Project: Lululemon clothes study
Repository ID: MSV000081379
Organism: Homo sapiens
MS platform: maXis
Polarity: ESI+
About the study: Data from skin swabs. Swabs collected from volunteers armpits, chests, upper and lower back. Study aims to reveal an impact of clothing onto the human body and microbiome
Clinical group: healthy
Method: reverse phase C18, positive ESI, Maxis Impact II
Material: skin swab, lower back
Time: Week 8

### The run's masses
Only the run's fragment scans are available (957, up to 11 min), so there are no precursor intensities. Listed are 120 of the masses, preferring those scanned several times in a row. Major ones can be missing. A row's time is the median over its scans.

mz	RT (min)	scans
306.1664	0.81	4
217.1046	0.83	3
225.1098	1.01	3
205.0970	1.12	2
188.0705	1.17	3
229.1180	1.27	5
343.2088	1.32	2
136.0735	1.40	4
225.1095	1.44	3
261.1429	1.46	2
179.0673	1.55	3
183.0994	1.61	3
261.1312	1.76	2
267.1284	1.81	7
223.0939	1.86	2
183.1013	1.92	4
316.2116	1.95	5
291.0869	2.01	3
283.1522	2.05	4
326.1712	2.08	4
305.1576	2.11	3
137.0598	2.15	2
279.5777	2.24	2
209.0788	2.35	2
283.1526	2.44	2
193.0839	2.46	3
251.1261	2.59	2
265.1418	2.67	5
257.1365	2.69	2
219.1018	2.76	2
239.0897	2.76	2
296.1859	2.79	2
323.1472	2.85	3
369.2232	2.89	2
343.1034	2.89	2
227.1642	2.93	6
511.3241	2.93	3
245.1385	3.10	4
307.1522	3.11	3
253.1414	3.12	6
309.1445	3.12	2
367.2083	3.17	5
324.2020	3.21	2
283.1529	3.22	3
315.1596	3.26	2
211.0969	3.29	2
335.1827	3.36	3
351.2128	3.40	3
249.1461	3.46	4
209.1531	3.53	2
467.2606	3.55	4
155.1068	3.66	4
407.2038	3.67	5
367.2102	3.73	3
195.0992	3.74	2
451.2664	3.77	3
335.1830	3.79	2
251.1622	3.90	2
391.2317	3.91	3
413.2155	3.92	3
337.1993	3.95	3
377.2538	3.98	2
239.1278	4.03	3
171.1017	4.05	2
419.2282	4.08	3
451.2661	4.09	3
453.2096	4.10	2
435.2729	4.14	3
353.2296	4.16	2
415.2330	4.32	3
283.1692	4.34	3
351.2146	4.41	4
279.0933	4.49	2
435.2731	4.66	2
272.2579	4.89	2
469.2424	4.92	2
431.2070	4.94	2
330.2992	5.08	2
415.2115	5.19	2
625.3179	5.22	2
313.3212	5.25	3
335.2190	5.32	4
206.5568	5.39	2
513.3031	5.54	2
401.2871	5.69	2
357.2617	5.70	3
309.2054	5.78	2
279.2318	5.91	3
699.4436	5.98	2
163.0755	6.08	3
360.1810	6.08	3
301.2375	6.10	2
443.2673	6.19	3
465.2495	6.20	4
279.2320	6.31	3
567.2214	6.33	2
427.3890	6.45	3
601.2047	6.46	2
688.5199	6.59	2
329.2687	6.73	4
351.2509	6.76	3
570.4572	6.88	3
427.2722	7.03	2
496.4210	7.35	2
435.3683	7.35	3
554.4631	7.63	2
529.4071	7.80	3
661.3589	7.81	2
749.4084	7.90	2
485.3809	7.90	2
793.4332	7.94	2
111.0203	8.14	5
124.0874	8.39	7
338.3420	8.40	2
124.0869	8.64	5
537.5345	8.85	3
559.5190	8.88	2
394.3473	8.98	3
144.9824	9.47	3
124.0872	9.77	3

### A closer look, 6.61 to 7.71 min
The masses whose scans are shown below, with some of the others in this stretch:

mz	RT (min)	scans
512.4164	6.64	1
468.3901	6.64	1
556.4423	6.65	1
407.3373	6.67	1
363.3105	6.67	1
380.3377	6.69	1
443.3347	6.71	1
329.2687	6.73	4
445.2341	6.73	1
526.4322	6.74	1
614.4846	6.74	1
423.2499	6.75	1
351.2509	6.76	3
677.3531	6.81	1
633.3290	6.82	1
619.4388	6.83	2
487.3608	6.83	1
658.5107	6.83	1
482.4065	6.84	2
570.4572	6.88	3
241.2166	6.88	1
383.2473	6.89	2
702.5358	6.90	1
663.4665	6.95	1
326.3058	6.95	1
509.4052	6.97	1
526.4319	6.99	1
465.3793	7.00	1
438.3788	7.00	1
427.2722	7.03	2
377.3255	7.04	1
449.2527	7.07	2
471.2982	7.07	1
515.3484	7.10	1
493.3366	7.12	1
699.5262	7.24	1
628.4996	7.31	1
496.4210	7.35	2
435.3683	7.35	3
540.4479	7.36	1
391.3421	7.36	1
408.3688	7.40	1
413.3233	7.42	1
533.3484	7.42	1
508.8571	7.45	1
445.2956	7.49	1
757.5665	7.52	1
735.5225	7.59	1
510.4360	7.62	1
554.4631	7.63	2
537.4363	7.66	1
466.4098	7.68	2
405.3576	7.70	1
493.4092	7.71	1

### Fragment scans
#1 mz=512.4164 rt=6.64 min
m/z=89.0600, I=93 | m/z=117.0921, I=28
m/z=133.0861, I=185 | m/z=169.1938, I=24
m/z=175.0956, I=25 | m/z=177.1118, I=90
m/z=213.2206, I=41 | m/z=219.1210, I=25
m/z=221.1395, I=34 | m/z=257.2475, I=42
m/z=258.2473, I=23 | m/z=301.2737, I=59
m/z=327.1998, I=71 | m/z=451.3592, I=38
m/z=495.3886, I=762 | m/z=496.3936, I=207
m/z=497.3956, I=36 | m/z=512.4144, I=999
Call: Tentatively Dodecylheptaglycol, CCCCCCCCCCCCOCCOCCOCCOCCOCCOCCOCCO or a related isomer (C26H54O8, [M+NH4]+). Likely class: Organooxygen compounds.
Annotated peaks: 495.3886 C26H55O8+ (NH3 lost); 451.3592 C24H51O7+ (C2H7NO lost); 327.1998 C14H31O8+; 257.2475 C16H33O2+; 221.1395 C10H21O5+; 213.2206 C14H29O+; 177.1118 C8H17O4+; 133.0861 C6H13O3+; 89.0600 C4H9O2+

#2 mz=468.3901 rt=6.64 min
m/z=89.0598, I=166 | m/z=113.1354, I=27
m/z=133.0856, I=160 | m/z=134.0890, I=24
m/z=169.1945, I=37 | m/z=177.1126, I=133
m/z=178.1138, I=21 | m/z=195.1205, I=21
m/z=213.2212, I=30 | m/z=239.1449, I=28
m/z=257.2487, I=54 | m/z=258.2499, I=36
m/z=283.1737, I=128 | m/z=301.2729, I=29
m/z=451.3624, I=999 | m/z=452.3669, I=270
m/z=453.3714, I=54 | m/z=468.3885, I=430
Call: Tentatively Hexaethylene glycol monododecyl ether, CCCCCCCCCCCCOCCOCCOCCOCCOCCOCCO or a related isomer (C24H50O7, [M+NH4]+). Likely class: Organooxygen compounds.
Annotated peaks: 468.3885 precursor; 451.3624 C24H51O7+ (NH3 lost); 283.1737 C12H27O7+; 257.2487 C16H33O2+

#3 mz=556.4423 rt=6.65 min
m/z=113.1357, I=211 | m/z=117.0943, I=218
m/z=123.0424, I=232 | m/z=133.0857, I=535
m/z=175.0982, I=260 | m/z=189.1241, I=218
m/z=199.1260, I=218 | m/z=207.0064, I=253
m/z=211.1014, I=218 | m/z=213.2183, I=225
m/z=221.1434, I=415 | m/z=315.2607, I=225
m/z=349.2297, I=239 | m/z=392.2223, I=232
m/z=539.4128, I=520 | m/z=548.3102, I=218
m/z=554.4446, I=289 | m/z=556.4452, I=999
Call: Best ion formula, uncertain: C28H62NO9+.

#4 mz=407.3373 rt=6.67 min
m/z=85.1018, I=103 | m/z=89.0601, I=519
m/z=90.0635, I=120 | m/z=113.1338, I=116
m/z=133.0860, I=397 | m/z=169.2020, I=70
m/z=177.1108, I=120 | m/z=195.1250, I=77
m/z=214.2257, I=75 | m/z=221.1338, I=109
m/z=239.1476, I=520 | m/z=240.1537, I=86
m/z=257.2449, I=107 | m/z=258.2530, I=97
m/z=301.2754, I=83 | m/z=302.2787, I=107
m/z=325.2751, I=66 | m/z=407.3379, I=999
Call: Tentatively Laureth-5, CCCCCCCCCCCCOCCOCCOCCOCCOCCO or a related isomer (C22H46O6, [M+H]+). Likely class: Organooxygen compounds.
Annotated peaks: 407.3379 precursor; 325.2751 C20H37O3+; 301.2754 C18H37O3+; 257.2449 C16H33O2+; 239.1476 C10H23O6+; 195.1250 C8H19O5+; 113.1338 C8H17+; 85.1018 C6H13+

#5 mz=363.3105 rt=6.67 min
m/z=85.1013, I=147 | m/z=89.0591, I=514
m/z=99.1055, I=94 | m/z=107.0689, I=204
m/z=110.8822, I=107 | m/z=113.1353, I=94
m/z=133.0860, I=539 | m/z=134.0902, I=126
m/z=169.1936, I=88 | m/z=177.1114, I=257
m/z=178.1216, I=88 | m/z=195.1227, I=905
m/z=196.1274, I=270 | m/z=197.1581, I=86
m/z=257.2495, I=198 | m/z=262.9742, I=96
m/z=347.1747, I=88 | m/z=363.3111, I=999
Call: Tentatively 3,6,9,12-Tetraoxatetracosan-1-ol, CCCCCCCCCCCCOCCOCCOCCOCCO or a related isomer (C20H42O5, [M+H]+). Likely class: Organooxygen compounds.
Possible structures for C20H42O5 [M+H]+ (probability): 3,6,9,12-Tetraoxatetracosan-1-ol, CCCCCCCCCCCCOCCOCCOCCOCCO (39%); none of these (61%)
Annotated peaks: 363.3111 precursor; 257.2495 C16H33O2+; 195.1227 C8H19O5+; 169.1936 C12H25+; 107.0689 C4H11O3+; 85.1013 C6H13+

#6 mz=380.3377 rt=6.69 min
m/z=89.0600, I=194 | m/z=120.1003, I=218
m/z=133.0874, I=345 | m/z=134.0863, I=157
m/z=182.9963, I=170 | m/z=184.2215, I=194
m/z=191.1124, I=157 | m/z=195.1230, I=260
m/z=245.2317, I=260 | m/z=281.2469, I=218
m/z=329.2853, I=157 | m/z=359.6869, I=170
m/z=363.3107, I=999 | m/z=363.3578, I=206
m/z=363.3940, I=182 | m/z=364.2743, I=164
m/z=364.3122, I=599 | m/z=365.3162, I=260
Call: Appears at about the same time as scan 5, and together they fit one molecule, C20H42O5, as [M+H]+ there and [M+NH4]+ here. That would make the ion C20H46NO5+.

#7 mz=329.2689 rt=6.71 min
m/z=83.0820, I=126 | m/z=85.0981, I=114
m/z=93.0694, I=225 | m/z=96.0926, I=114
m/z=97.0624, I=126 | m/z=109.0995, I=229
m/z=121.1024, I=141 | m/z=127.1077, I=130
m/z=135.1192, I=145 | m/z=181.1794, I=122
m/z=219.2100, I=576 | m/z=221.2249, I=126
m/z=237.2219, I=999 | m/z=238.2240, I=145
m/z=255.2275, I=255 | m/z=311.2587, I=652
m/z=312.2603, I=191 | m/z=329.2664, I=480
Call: Composition C19H37O4+; not identified further.
Annotated peaks: 329.2664 precursor; 311.2587 C19H35O3+ (H2O lost); 237.2219 C16H29O+ (C3H8O3 lost); 221.2249 C16H29+; 219.2100 C16H27+; 121.1024 C9H13+; 109.0995 C8H13+; 93.0694 C7H9+

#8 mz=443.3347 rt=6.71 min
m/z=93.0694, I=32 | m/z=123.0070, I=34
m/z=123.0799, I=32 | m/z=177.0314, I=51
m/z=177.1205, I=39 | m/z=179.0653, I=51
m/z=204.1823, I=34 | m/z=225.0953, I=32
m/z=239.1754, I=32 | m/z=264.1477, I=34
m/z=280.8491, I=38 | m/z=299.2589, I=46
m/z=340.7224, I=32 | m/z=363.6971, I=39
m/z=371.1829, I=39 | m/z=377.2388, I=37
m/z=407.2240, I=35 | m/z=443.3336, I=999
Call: Best ion formula, uncertain: C23H48NaO6+. Another ion of the same compound would help confirm this.

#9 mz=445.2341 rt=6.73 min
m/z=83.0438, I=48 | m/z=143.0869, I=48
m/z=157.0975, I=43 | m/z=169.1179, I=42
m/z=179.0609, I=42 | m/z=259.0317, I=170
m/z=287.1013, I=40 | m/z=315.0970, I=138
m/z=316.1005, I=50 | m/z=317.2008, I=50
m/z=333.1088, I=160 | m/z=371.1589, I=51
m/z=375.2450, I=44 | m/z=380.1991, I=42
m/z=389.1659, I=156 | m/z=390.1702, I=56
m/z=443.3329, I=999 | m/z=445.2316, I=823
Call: Best ion formula, uncertain: C20H39NaO7P+.

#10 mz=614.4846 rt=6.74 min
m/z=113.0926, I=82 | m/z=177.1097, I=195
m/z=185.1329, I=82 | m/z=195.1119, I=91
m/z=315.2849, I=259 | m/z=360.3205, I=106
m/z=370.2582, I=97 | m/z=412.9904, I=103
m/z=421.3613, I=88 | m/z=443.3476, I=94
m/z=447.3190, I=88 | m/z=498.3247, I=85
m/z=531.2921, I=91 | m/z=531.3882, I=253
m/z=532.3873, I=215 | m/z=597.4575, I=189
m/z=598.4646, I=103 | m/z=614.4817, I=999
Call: Best ion formula, uncertain: C31H68NO10+. A better scan would help confirm this.

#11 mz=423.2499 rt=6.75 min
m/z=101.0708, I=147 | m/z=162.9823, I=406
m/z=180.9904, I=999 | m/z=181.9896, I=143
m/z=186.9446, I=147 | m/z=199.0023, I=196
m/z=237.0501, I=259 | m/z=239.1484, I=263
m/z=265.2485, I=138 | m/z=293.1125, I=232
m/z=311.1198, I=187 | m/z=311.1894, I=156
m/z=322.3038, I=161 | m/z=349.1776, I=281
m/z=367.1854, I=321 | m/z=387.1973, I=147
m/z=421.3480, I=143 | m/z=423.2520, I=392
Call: Best ion formula, uncertain: C20H40O7P+.

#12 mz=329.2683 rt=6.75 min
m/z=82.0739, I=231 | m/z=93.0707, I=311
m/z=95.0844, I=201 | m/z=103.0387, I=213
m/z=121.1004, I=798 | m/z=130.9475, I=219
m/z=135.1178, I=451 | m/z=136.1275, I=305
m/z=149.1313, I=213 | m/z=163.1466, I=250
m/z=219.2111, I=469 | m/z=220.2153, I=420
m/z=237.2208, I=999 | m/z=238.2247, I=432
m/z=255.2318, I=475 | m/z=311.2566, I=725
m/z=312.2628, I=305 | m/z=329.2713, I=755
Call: A weak lead: MG 16:1, C19H36O4, [M+H]+.
Annotated peaks: 329.2713 precursor; 311.2566 C19H35O3+ (H2O lost); 255.2318 C16H31O2+ (C3H6O2 lost); 237.2208 C16H29O+ (C3H8O3 lost); 219.2111 C16H27+; 163.1466 C12H19+; 149.1313 C11H17+; 135.1178 C10H15+; 121.1004 C9H13+; 103.0387 C4H7O3+; 95.0844 C7H11+; 93.0707 C7H9+

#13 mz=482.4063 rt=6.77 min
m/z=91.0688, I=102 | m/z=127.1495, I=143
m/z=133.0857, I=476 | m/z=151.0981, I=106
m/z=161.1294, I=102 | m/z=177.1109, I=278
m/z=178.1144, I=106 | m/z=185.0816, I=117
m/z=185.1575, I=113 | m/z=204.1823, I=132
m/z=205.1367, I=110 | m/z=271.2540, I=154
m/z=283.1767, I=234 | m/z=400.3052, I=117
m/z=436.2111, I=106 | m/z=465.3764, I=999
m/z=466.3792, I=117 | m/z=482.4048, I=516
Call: Likely formula C25H52O7 ([M+NH4]+, ion C25H56NO7+). Likely class: Organooxygen compounds. A better scan would help confirm this.
Possible structures for C25H52O7 [M+NH4]+ (probability): CCCCCCCCCCCCCOCCOCCOCCOCCOCCOCCO (27%); CC(C)CCCCCCCCCCOCCOCCOCCOCCOCCOCCO (12%); none of these (61%)
Annotated peaks: 482.4048 precursor; 465.3764 C25H53O7+ (NH3 lost); 283.1767 C12H27O7+; 185.0816 C9H13O4+; 151.0981 C6H15O4+; 127.1495 C9H19+

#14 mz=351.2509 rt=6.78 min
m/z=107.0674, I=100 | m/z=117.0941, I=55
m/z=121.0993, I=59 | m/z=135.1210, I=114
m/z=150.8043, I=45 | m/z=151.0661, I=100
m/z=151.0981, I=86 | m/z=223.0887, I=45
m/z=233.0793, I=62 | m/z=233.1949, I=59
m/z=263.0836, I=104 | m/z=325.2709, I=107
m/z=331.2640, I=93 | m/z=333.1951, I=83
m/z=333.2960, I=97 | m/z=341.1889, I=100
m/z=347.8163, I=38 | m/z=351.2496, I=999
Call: Comes out with scan 12, and the two masses fit one molecule, C19H36O4, as [M+H]+ there and [M+Na]+ here. The ion is then C19H36NaO4+.

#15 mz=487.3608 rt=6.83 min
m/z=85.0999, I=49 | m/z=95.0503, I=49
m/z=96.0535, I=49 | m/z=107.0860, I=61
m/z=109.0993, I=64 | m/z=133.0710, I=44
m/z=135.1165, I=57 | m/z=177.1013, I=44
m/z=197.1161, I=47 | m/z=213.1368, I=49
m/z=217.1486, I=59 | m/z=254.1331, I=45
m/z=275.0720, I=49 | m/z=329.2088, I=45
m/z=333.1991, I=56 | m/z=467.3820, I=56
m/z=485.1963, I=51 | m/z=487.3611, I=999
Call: Appears at about the same time as scan 13, and together they fit one molecule, C25H52O7, as [M+NH4]+ there and [M+Na]+ here. That would make the ion C25H52NaO7+.

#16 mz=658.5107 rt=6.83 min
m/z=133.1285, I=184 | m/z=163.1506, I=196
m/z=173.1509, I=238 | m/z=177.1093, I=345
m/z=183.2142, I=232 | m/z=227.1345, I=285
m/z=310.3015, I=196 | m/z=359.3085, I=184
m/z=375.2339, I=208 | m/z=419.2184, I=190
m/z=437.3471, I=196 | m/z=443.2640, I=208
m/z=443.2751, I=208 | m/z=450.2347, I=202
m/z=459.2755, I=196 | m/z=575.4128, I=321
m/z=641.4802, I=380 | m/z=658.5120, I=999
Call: Best ion formula, uncertain: C33H72NO11+. A better scan would help confirm this. Some main peaks are unassigned, so the spectrum may be mixed.

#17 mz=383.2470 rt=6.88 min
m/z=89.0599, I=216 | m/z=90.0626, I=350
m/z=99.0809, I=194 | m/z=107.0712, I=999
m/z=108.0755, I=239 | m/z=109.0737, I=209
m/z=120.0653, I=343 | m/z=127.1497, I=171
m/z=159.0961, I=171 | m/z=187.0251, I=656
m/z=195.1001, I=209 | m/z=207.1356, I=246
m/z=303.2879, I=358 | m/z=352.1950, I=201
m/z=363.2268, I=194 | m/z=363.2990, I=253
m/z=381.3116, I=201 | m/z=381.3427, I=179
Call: Composition C18H39O6S+; not identified further. A better scan would help confirm this. Some main peaks are unassigned, so the spectrum may be mixed.

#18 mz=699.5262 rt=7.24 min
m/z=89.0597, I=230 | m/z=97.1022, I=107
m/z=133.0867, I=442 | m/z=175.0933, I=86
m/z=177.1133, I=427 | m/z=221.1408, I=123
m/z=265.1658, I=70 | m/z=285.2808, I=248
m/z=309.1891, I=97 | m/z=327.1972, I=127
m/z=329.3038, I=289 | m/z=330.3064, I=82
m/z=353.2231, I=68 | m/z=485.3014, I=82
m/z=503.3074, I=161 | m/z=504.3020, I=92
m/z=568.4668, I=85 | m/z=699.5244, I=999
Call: Likely formula C36H74O12 ([M+H]+, ion C36H75O12+). Likely class: Organooxygen compounds.
Possible structures for C36H74O12 [M+H]+ (probability): CCCCCCCCCCCCCCOCCOCCOCCOCCOCCOCCOCCOCCOCCOCCOCCO (47%); none of these (53%)
Annotated peaks: 699.5244 precursor; 503.3074 C22H47O12+; 485.3014 C22H45O11+; 329.3038 C20H41O3+; 327.1972 C21H27O3+; 309.1891 C14H29O7+; 285.2808 C18H37O2+; 265.1658 C12H25O6+; 221.1408 C10H21O5+; 177.1133 C8H17O4+; 133.0867 C6H13O3+; 97.1022 C7H13+; 89.0597 C4H9O2+

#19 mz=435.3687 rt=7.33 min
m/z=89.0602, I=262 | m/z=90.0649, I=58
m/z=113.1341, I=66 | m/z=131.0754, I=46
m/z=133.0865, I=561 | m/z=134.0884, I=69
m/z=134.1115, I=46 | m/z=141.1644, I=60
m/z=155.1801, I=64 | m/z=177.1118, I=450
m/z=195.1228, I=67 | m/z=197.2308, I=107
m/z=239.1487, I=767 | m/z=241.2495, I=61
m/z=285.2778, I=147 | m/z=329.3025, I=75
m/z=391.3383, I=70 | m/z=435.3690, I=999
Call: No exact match. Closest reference: Laureth-5, CCCCCCCCCCCCOCCOCCOCCOCCOCCO ([M+H]+ 407.3367), shifted by +28.0313 (+C2H4). Formula C24H50O6, [M+H]+. The scaffold is a hypothesis.
Annotated peaks: 435.3690 precursor; 239.1487 C10H23O6+; 195.1228 C8H19O5+; 155.1801 C11H23+; 141.1644 C10H21+; 113.1341 C8H17+

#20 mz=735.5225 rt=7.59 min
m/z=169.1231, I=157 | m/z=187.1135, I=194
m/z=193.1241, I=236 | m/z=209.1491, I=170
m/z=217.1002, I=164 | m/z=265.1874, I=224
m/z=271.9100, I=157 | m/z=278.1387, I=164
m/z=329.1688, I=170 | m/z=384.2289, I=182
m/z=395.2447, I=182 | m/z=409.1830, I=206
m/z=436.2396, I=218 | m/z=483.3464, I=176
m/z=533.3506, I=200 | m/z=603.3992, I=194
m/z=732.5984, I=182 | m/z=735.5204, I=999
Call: Best ion formula, uncertain: C37H76NaO12+. Another ion of the same compound would help confirm this.

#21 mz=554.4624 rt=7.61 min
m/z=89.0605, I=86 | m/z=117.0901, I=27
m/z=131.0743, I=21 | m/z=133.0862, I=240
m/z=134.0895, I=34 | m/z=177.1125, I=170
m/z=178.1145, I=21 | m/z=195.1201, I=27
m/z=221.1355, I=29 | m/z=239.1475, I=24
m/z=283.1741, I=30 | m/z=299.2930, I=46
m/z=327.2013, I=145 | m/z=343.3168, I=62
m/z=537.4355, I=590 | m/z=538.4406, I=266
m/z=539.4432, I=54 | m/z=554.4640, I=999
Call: Tentatively CCCCCCCCCCCCCCCOCCOCCOCCOCCOCCOCCOCCO or a related isomer (C29H60O8, [M+NH4]+). Likely class: Organooxygen compounds.
Annotated peaks: 554.4640 precursor; 537.4355 C29H61O8+ (NH3 lost); 327.2013 C14H31O8+; 299.2930 C19H39O2+; 283.1741 C12H27O7+; 239.1475 C10H23O6+; 117.0901 C6H13O2+

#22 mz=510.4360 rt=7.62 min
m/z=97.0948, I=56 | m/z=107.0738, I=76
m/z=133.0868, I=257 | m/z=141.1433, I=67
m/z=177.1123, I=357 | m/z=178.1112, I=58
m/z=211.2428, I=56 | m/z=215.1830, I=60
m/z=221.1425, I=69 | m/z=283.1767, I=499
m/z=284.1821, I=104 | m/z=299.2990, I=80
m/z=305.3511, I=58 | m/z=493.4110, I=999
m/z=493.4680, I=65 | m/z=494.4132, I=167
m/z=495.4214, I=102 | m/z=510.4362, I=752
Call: Tentatively CCCCCCCCCCCCCCCOCCOCCOCCOCCOCCOCCO or a related isomer (C27H56O7, [M+NH4]+). Likely class: Organooxygen compounds.
Annotated peaks: 510.4362 precursor; 493.4110 C27H57O7+ (NH3 lost); 283.1767 C12H27O7+; 211.2428 C15H31+

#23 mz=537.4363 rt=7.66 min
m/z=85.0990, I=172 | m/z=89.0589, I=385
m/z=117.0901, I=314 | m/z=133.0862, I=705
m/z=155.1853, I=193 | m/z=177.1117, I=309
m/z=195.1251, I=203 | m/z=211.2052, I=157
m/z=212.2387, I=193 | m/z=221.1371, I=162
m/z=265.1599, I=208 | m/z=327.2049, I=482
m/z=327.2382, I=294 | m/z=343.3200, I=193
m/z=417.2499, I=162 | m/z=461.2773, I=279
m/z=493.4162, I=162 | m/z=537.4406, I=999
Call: Appears at about the same time as scan 21, and the two masses fit one molecule, C29H60O8, as [M+NH4]+ there and [M+H]+ here. So this ion is probably C29H61O8+.

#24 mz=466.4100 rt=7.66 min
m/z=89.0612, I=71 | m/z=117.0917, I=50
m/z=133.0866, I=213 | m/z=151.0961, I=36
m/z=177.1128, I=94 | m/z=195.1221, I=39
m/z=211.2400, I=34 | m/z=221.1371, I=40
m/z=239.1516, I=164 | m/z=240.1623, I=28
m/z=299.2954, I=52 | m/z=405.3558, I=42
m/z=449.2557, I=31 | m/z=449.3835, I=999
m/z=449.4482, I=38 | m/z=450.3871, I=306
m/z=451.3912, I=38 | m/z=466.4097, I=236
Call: Tentatively CCCCCCCCCCCCCCCOCCOCCOCCOCCOCCO or a related isomer (C25H52O6, [M+NH4]+). Likely class: Organooxygen compounds.
Annotated peaks: 466.4097 precursor; 449.3835 C25H53O6+ (NH3 lost); 405.3558 C23H49O5+ (C2H7NO lost); 117.0917 C6H13O2+

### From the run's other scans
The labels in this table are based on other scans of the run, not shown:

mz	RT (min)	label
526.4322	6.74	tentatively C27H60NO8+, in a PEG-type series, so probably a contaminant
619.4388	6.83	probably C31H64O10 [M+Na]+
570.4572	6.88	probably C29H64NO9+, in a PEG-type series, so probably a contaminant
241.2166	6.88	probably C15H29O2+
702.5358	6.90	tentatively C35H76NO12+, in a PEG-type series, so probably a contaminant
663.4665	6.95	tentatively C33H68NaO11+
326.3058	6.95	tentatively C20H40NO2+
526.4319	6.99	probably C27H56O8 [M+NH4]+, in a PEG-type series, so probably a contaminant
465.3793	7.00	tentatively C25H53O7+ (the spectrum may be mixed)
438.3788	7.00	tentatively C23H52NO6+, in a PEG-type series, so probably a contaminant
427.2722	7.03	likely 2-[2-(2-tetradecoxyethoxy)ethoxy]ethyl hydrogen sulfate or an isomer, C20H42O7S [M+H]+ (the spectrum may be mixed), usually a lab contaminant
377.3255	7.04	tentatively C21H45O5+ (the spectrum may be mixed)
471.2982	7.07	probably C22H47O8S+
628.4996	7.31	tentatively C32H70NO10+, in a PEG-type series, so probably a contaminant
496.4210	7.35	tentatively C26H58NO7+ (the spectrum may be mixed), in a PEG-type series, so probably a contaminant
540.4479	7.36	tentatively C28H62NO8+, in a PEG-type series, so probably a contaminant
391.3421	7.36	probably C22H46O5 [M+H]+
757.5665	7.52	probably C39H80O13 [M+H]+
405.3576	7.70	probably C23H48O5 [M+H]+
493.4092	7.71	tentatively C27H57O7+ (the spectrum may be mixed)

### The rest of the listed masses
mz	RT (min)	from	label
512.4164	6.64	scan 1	tentatively Dodecylheptaglycol or an isomer, C26H54O8 [M+NH4]+, usually a lab contaminant
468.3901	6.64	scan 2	tentatively Hexaethylene glycol monododecyl ether or an isomer, C24H50O7 [M+NH4]+, usually a lab contaminant
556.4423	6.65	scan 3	tentatively C28H62NO9+
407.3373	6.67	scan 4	tentatively Laureth-5 or an isomer, C22H46O6 [M+H]+, usually a lab contaminant
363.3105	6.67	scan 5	tentatively 3,6,9,12-Tetraoxatetracosan-1-ol or an isomer, C20H42O5 [M+H]+, usually a lab contaminant
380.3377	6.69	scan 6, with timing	probably [M+NH4]+ of the molecule that gives 363.3105 (tentatively 3,6,9,12-Tetraoxatetracosan-1-ol or an isomer), usually a lab contaminant
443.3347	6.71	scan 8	tentatively C23H48NaO6+
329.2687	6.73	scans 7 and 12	tentatively MG 16:1, C19H36O4 [M+H]+
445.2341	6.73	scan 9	tentatively C20H39NaO7P+
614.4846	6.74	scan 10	tentatively C31H68NO10+, in a PEG-type series, so probably a contaminant
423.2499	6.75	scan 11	tentatively C20H40O7P+
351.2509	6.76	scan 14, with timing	probably [M+Na]+ of the molecule that gives 329.2687 (tentatively MG 16:1)
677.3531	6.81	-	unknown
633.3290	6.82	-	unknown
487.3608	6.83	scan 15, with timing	probably [M+Na]+ of the molecule that gives 482.4065 (C25H52O7), in a PEG-type series, so probably a contaminant
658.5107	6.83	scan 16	tentatively C33H72NO11+ (the spectrum may be mixed), in a PEG-type series, so probably a contaminant
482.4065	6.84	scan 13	probably C25H52O7 [M+NH4]+, in a PEG-type series, so probably a contaminant
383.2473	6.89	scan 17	probably C18H39O6S+ (the spectrum may be mixed)
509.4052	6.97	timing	probably [M+H]+ of the molecule that gives 526.4319 (C27H56O8), in a PEG-type series, so probably a contaminant
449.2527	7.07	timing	probably [M+Na]+ of the molecule that gives 427.2722 (C20H42O7S), usually a lab contaminant
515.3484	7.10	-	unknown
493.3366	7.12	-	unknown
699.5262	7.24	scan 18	probably C36H74O12 [M+H]+
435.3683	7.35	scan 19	probably C24H50O6 [M+H]+
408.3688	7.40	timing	probably [M+NH4]+ of the molecule that gives 391.3421 (C22H46O5)
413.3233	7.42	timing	probably [M+Na]+ of the molecule that gives 391.3421 (C22H46O5)
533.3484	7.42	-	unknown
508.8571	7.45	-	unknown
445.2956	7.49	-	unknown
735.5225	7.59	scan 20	tentatively C37H76NaO12+
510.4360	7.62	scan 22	tentatively CCCCCCCCCCCCCCCOCCOCCOCCOCCOCCOCCO or an isomer, C27H56O7 [M+NH4]+, usually a lab contaminant
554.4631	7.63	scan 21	tentatively CCCCCCCCCCCCCCCOCCOCCOCCOCCOCCOCCOCCO or an isomer, C29H60O8 [M+NH4]+, usually a lab contaminant
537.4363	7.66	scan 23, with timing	probably [M+H]+ of the molecule that gives 554.4631 (tentatively CCCCCCCCCCCCCCCOCCOCCOCCOCCOCCOCCOCCO or an isomer), usually a lab contaminant
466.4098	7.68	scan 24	tentatively CCCCCCCCCCCCCCCOCCOCCOCCOCCOCCO or an isomer, C25H52O6 [M+NH4]+, usually a lab contaminant

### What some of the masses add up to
- At 6.67 min, 2 masses probably come from one molecule, tentatively 3,6,9,12-Tetraoxatetracosan-1-ol or an isomer (C20H42O5), usually a lab contaminant: 363.3105 [M+H]+ and 380.3377 [M+NH4]+.
- At 6.73 min, 2 masses probably come from one molecule, tentatively MG 16:1 (C19H36O4): 329.2687 [M+H]+ and 351.2509 [M+Na]+.
- At 6.84 min, 2 masses probably come from one molecule, C25H52O7, in a PEG-type series, so probably a contaminant: 482.4065 [M+NH4]+ and 487.3608 [M+Na]+.
- At 6.99 min, 2 masses probably come from one molecule, C27H56O8, in a PEG-type series, so probably a contaminant: 526.4319 [M+NH4]+ and 509.4052 [M+H]+.
- At 7.03 min, 2 masses probably come from one molecule, likely 2-[2-(2-tetradecoxyethoxy)ethoxy]ethyl hydrogen sulfate or an isomer (C20H42O7S), usually a lab contaminant: 427.2722 [M+H]+ and 449.2527 [M+Na]+.
- At 7.36 min, 3 masses probably come from one molecule, C22H46O5: 391.3421 [M+H]+, 413.3233 [M+Na]+ and 408.3688 [M+NH4]+.
- At 7.63 min, 2 masses probably come from one molecule, tentatively CCCCCCCCCCCCCCCOCCOCCOCCOCCOCCOCCOCCO or an isomer (C29H60O8), usually a lab contaminant: 554.4631 [M+NH4]+ and 537.4363 [M+H]+.